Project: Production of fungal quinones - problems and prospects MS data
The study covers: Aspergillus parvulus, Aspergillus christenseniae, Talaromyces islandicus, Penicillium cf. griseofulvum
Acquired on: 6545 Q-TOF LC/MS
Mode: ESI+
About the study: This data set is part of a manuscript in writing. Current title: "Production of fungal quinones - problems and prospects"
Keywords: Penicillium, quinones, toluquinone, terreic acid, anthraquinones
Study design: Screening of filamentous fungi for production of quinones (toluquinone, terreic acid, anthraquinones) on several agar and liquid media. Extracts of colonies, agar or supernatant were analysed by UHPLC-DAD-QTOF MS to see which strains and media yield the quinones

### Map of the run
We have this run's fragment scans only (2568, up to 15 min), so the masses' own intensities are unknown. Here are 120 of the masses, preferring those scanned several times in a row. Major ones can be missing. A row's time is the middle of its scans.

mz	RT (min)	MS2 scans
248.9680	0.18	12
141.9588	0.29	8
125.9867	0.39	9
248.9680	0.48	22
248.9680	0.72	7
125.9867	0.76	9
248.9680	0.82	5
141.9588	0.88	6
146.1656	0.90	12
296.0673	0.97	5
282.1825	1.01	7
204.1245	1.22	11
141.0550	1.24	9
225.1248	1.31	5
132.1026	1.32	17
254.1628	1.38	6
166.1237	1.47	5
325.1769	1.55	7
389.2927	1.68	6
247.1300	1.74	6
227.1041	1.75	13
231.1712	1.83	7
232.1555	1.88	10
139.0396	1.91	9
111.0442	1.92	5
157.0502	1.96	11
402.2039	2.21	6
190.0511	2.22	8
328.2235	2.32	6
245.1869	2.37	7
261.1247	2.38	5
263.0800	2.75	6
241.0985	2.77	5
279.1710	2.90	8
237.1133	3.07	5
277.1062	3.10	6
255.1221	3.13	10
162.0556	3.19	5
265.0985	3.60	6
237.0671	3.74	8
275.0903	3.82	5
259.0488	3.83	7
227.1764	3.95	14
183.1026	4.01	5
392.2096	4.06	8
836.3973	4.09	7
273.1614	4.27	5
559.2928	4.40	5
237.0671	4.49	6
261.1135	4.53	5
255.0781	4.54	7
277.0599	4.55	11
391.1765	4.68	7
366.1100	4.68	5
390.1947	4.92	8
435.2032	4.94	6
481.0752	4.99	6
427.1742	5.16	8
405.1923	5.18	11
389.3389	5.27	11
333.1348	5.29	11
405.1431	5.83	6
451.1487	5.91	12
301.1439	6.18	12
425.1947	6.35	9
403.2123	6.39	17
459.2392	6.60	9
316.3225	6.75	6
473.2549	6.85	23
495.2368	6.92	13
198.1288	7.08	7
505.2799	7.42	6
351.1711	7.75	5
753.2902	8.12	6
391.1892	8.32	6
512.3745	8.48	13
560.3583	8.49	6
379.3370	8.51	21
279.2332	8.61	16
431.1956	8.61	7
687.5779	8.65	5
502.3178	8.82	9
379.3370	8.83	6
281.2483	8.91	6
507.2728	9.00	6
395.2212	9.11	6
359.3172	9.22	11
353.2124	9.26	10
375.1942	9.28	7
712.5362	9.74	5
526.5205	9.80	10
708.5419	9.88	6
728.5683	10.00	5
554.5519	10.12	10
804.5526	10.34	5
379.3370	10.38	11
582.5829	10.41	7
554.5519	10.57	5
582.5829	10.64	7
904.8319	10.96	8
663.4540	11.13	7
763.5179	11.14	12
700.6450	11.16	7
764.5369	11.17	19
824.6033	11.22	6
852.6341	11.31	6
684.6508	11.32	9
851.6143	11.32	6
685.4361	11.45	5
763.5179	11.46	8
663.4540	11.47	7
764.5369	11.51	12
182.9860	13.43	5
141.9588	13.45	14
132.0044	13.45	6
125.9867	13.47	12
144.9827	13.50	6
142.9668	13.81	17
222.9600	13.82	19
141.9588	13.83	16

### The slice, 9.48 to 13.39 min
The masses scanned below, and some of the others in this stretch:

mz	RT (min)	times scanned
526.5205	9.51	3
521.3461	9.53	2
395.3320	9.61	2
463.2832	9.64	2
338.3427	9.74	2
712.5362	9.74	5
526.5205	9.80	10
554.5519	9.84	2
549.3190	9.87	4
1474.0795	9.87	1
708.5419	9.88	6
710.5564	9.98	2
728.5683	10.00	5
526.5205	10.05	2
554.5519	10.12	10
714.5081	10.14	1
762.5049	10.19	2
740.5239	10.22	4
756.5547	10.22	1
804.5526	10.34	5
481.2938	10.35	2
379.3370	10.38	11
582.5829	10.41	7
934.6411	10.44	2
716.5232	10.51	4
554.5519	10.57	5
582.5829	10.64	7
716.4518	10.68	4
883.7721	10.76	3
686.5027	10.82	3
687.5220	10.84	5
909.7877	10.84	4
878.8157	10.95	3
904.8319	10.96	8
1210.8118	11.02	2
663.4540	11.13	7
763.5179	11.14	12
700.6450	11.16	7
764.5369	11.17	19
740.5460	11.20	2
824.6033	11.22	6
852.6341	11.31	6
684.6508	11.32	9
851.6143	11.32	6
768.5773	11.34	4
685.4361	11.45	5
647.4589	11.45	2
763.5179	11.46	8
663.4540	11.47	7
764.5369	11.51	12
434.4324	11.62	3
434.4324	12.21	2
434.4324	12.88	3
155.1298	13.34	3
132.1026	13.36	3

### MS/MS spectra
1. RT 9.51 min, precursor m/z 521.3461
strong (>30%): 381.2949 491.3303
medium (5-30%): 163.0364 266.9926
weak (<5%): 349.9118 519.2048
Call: Ranked ion formulas (unconfirmed): C28H50NaO7+ 0.19. Neutral losses: CH2O to 491.3303.

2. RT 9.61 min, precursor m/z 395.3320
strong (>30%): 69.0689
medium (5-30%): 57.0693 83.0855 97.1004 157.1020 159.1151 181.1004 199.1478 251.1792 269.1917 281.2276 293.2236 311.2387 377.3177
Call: Composition C28H43O+; not identified further.
Peak assignments:
- 57.0693 C4H9+
- 69.0689 C5H9+
- 83.0855 C6H11+
- 97.1004 C7H13+
- 181.1004 C14H13+
- 199.1478 C15H19+
- 251.1792 C19H23+
- 293.2236 C22H29+
- 377.3177 C28H41+

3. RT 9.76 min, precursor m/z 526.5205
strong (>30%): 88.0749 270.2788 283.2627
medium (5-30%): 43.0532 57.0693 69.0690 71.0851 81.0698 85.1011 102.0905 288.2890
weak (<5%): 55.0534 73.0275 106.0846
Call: Composition C33H68NO3+; not identified further.
Peak assignments:
- 43.0532 C3H7+
- 57.0693 C4H9+
- 69.0690 C5H9+
- 71.0851 C5H11+
- 73.0275 C3H5O2+
- 81.0698 C6H9+
- 85.1011 C6H13+
- 270.2788 C17H36NO+
- 283.2627 C18H35O2+
- 288.2890 C17H38NO2+

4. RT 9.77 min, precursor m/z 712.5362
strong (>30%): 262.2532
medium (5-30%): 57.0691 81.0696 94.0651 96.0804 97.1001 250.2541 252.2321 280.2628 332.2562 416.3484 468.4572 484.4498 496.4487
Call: Likely the lipid HexCer 34:3;O3 (C40H73NO9, [M+H]+).
Peak assignments:
- 57.0691 C4H9+
- 81.0696 C6H9+
- 94.0651 C6H8N+
- 96.0804 C6H10N+
- 97.1001 C7H13+
- 252.2321 C16H30NO+
- 262.2532 C18H32N+
- 280.2628 C18H34NO+
- 332.2562 C21H34NO2+
- 468.4572 C33H58N+
- 484.4498 C33H58NO+

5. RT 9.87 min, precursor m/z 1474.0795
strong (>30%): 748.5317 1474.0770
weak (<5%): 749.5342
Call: Composition C82H150N2NaO18+; not identified further. Another ion of the same compound would help confirm this.

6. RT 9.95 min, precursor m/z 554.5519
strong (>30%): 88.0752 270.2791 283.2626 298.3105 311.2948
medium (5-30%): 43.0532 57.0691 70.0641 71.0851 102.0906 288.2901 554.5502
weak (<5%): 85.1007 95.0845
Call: Composition C35H72NO3+; not identified further.
Peak assignments:
- 43.0532 C3H7+
- 57.0691 C4H9+
- 71.0851 C5H11+
- 85.1007 C6H13+
- 95.0845 C7H11+
- 270.2791 C17H36NO+
- 283.2626 C18H35O2+
- 288.2901 C17H38NO2+
- 298.3105 C19H40NO+
- 311.2948 C20H39O2+
- 554.5502 C35H72NO3+ (precursor)

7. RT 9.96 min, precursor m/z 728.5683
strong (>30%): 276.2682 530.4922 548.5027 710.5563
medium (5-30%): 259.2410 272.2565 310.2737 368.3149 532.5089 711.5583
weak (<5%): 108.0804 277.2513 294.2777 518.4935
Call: Ion C41H78NO9+, likely [M+H]+ of C41H77NO9; structure open.
Peak assignments:
- 259.2410 C19H31+
- 272.2565 C16H34NO2+
- 276.2682 C19H34N+
- 277.2513 C19H33O+
- 310.2737 C19H36NO2+
- 368.3149 C22H42NO3+
- 518.4935 C34H64NO2+
- 530.4922 C35H64NO2+
- 532.5089 C35H66NO2+
- 548.5027 C35H66NO3+
- 710.5563 C41H76NO8+

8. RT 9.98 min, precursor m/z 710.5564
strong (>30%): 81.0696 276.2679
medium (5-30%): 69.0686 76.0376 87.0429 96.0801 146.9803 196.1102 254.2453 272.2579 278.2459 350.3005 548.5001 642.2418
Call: Tentatively the lipid HexCer 35:2;O3 (C41H77NO9, [M+H-H2O]+).
Peak assignments:
- 69.0686 C5H9+
- 81.0696 C6H9+
- 87.0429 C4H7O2+
- 96.0801 C6H10N+
- 146.9803 C3HNO6+•
- 196.1102 C14H14N+
- 254.2453 C16H32NO+
- 272.2579 C16H34NO2+
- 276.2679 C19H34N+
- 278.2459 C18H32NO+
- 548.5001 C35H66NO3+

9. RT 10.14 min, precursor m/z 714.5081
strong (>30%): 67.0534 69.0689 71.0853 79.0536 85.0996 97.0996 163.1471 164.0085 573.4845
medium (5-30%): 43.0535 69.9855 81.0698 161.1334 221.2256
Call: Best ion formula, uncertain: C39H73NO8P+.
Peak assignments:
- 43.0535 C3H7+
- 67.0534 C5H7+
- 69.0689 C5H9+
- 71.0853 C5H11+
- 79.0536 C6H7+
- 81.0698 C6H9+
- 163.1471 C12H19+
- 221.2256 C16H29+
- 573.4845 C37H65O4+

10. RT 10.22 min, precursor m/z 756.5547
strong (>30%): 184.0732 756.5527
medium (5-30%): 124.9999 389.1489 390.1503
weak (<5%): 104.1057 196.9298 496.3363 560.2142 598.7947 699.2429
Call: Lipid: PC 34:3 (C42H78NO8P, [M+H]+).
Peak assignments:
- 104.1057 C5H14NO+
- 124.9999 C2H6O4P+
- 184.0732 C5H15NO4P+
- 389.1489 C21H26O5P+
- 756.5527 C42H79NO8P+ (precursor)

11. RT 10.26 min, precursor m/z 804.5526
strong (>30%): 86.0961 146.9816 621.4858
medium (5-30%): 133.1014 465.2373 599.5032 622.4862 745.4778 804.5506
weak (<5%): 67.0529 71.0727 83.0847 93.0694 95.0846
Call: Ion C44H80NNaO8P+, likely [M+Na]+ of C44H80NO8P; structure open. Class: Glycerophospholipids.
Peak assignments:
- 83.0847 C6H11+
- 86.0961 C5H12N+
- 133.1014 C10H13+
- 146.9816 C2H5NaO4P+
- 745.4778 C41H71NaO8P+
- 804.5506 C44H80NNaO8P+ (precursor)

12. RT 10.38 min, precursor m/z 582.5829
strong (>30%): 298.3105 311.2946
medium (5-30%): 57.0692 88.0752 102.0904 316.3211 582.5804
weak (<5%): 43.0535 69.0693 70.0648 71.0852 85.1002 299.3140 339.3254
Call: Composition C37H76NO3+; not identified further.
Peak assignments:
- 57.0692 C4H9+
- 298.3105 C19H40NO+
- 311.2946 C20H39O2+
- 316.3211 C19H42NO2+
- 582.5804 C37H76NO3+ (precursor)

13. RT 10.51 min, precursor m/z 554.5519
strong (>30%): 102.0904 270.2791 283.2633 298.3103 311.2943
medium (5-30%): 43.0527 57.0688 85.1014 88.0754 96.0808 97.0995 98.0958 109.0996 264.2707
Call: Composition C35H72NO3+; not identified further.
Peak assignments:
- 57.0688 C4H9+
- 85.1014 C6H13+
- 109.0996 C8H13+
- 270.2791 C17H36NO+
- 283.2633 C18H35O2+
- 298.3103 C19H40NO+
- 311.2943 C20H39O2+

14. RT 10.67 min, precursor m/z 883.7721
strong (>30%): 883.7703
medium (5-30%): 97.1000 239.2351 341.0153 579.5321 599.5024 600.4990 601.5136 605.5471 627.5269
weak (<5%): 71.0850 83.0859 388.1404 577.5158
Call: By mass alone: 97.1000 C7H13+, 83.0859 C6H11+, 71.0850 C5H11+.

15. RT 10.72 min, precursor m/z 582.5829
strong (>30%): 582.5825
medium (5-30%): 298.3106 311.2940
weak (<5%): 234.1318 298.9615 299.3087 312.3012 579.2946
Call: Composition C37H76NO3+; not identified further.
Peak assignments:
- 298.3106 C19H40NO+
- 311.2940 C20H39O2+
- 582.5825 C37H76NO3+ (precursor)

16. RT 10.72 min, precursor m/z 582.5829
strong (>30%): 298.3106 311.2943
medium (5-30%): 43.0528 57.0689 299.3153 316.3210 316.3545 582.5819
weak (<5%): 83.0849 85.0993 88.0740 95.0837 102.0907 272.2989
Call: Composition C37H76NO3+; not identified further.
Peak assignments:
- 57.0689 C4H9+
- 102.0907 C5H12NO+
- 298.3106 C19H40NO+
- 311.2943 C20H39O2+
- 316.3210 C19H42NO2+
- 582.5819 C37H76NO3+ (precursor)

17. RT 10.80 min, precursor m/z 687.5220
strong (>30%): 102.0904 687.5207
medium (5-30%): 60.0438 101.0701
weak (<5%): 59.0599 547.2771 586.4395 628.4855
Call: By mass alone: 101.0701 C4H9N2O+, 60.0438 C2H6NO+.

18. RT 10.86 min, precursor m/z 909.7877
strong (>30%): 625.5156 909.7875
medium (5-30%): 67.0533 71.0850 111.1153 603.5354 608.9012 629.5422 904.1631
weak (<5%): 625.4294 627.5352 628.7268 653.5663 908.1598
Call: Best ion formula, uncertain: C57H106NaO6+.
Peak assignments:
- 67.0533 C5H7+
- 71.0850 C5H11+
- 111.1153 C8H15+
- 603.5354 C39H71O4+
- 625.5156 C39H70NaO4+
- 627.5352 C41H71O4+
- 629.5422 C39H74NaO4+
- 909.7875 C57H106NaO6+ (precursor)

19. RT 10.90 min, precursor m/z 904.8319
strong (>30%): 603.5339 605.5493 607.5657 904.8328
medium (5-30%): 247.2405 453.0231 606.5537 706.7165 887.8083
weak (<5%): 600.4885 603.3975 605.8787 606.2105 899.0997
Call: Level 3: TG 54:2 | C57H106O6 | [M+NH4]+. Only the total of carbons and double bonds is known.
Peak assignments:
- 247.2405 C18H31+
- 603.5339 C39H71O4+
- 605.5493 C39H73O4+
- 607.5657 C39H75O4+
- 887.8083 C57H107O6+
- 904.8328 C57H110NO6+ (precursor)

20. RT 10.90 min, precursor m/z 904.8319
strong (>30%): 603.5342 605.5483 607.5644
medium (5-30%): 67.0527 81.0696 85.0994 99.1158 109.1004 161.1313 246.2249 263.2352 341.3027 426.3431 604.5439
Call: [M+NH4]+ of TG 54:2, C57H106O6 (rule-based lipid annotation). Only the total of carbons and double bonds is known.
Peak assignments:
- 81.0696 C6H9+
- 99.1158 C7H15+
- 109.1004 C8H13+
- 161.1313 C12H17+
- 263.2352 C18H31O+
- 341.3027 C21H41O3+
- 603.5342 C39H71O4+
- 605.5483 C39H73O4+
- 607.5644 C39H75O4+

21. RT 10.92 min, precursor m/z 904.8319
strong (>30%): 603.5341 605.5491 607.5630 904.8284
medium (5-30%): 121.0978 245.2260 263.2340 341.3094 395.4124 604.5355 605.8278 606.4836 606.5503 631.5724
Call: [M+NH4]+ of TG 54:2, C57H106O6 (rule-based lipid annotation). Only the total of carbons and double bonds is known.
Peak assignments:
- 245.2260 C18H29+
- 603.5341 C39H71O4+
- 605.5491 C39H73O4+
- 607.5630 C39H75O4+
- 904.8284 C57H110NO6+ (precursor)

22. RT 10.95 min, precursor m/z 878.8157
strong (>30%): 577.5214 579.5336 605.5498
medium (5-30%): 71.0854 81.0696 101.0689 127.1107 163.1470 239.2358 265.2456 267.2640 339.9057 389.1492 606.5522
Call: Ion C55H108NO6+, likely [M+NH4]+ of C55H104O6; structure open.
Peak assignments:
- 71.0854 C5H11+
- 81.0696 C6H9+
- 127.1107 C8H15O+
- 163.1470 C12H19+
- 239.2358 C16H31O+
- 577.5214 C37H69O4+
- 579.5336 C37H71O4+
- 605.5498 C39H73O4+

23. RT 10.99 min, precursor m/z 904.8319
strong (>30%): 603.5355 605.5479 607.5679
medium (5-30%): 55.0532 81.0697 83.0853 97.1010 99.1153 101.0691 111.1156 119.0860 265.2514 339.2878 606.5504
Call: Lipid: TG 54:2 (C57H106O6, [M+NH4]+). Sum composition; the individual chains are not resolved.
Peak assignments:
- 55.0532 C4H7+
- 81.0697 C6H9+
- 83.0853 C6H11+
- 97.1010 C7H13+
- 99.1153 C7H15+
- 111.1156 C8H15+
- 119.0860 C9H11+
- 265.2514 C18H33O+
- 339.2878 C21H39O3+
- 603.5355 C39H71O4+
- 605.5479 C39H73O4+
- 607.5679 C39H75O4+

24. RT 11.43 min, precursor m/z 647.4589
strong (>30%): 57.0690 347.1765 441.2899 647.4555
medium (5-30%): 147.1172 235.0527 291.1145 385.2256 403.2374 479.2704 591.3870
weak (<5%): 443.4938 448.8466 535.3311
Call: Ion C42H64O3P+, likely [M+H]+ of C42H63O3P; structure open.
Peak assignments:
- 57.0690 C4H9+
- 147.1172 C11H15+
- 403.2374 C24H36O3P+
- 479.2704 C30H40O3P+
- 535.3311 C34H48O3P+
- 647.4555 C42H64O3P+ (precursor)

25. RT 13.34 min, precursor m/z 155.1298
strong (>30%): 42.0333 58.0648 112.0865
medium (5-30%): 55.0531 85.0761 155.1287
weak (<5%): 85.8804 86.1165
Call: Ion C7H15N4+, likely [M+H]+ of C7H14N4; structure open.
Candidates for C7H14N4 [M+H]+, with the chance of each:
- 1,3,6,8-tetrazatricyclo[4.3.1.13,8]undecane, C1CN2CN3CN1CN(C2)C3 (26%)
- 2-methyl-1,3,5,7-tetrazatricyclo[3.3.1.13,7]decane, CC1N2CN3CN(C2)CN1C3 (9%)
- CN1CN2CC(=N)CN(C1)C2 (in silico) (4%)
- not listed (61%)
Peak assignments:
- 42.0333 C2H4N+
- 55.0531 C4H7+
- 58.0648 C3H8N+
- 85.0761 C4H9N2+
- 112.0865 C5H10N3+
- 155.1287 C7H15N4+ (precursor)

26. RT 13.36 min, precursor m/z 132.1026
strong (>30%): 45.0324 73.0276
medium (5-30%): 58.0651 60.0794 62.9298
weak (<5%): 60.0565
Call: Composition C6H14NO2+; not identified further.
Candidates for C6H14NO2 [M]+, with the chance of each:
- 2-formyloxyethyl(trimethyl)azanium, C[N+](C)(C)CCOC=O (26%)
- not listed (74%)
Peak assignments:
- 45.0324 C2H5O+
- 58.0651 C3H8N+
- 60.0794 C3H10N+
- 73.0276 C3H5O2+

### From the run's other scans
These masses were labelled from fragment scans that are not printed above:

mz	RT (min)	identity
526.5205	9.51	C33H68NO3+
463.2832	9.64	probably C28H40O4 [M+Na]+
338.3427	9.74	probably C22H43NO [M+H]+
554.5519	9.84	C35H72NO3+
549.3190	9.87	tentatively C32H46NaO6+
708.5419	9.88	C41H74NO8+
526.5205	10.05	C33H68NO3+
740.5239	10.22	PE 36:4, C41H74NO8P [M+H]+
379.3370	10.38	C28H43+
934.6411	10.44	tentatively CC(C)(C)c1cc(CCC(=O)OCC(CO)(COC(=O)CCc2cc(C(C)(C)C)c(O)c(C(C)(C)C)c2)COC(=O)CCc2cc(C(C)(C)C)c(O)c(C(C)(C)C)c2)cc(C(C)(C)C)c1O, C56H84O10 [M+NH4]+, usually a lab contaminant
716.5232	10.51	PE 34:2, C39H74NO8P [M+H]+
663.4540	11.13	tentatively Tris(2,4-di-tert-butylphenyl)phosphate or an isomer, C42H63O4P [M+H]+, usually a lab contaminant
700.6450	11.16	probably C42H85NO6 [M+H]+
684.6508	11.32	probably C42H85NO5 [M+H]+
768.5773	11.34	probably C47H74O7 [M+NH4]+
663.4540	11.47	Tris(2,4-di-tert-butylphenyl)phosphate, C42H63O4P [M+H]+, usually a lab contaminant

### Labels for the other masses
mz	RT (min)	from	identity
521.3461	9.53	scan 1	no label
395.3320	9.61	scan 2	C28H43O+
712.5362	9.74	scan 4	likely HexCer 34:3;O3, C40H73NO9 [M+H]+
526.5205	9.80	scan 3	C33H68NO3+
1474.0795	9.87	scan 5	probably C82H150N2NaO18+
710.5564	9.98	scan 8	tentatively HexCer 35:2;O3, C41H77NO9 [M+H-H2O]+
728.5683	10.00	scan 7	probably C41H77NO9 [M+H]+
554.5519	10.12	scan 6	C35H72NO3+
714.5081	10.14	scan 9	tentatively C39H73NO8P+
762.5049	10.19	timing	probably [M+Na]+ of the molecule that gives 740.5239 (PE 36:4)
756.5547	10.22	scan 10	PC 34:3, C42H78NO8P [M+H]+
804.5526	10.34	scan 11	probably C44H80NO8P [M+Na]+
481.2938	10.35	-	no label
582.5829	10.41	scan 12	C37H76NO3+
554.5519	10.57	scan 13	C35H72NO3+
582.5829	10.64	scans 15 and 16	C37H76NO3+
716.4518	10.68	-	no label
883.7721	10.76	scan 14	no label
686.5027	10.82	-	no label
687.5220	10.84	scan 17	no label
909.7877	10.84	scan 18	tentatively C57H106NaO6+
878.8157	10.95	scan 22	probably C55H104O6 [M+NH4]+
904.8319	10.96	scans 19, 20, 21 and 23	TG 54:2, C57H106O6 [M+NH4]+
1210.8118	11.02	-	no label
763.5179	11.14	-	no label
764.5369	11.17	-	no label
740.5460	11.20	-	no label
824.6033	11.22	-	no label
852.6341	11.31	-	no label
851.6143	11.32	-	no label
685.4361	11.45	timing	probably [M+Na]+ of the molecule that gives 663.4540 (Tris(2,4-di-tert-butylphenyl)phosphate), usually a lab contaminant
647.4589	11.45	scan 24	probably C42H63O3P [M+H]+
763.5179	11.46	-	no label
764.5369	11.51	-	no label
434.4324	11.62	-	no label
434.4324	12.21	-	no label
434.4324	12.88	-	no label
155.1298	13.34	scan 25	probably C7H14N4 [M+H]+
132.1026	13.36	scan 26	C6H14NO2+

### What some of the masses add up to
- At 10.22 min, 2 masses probably come from one molecule, PE 36:4 (C41H74NO8P): 740.5239 [M+H]+ and 762.5049 [M+Na]+.
- At 11.47 min, 2 masses probably come from one molecule, Tris(2,4-di-tert-butylphenyl)phosphate (C42H63O4P), usually a lab contaminant: 663.4540 [M+H]+ and 685.4361 [M+Na]+.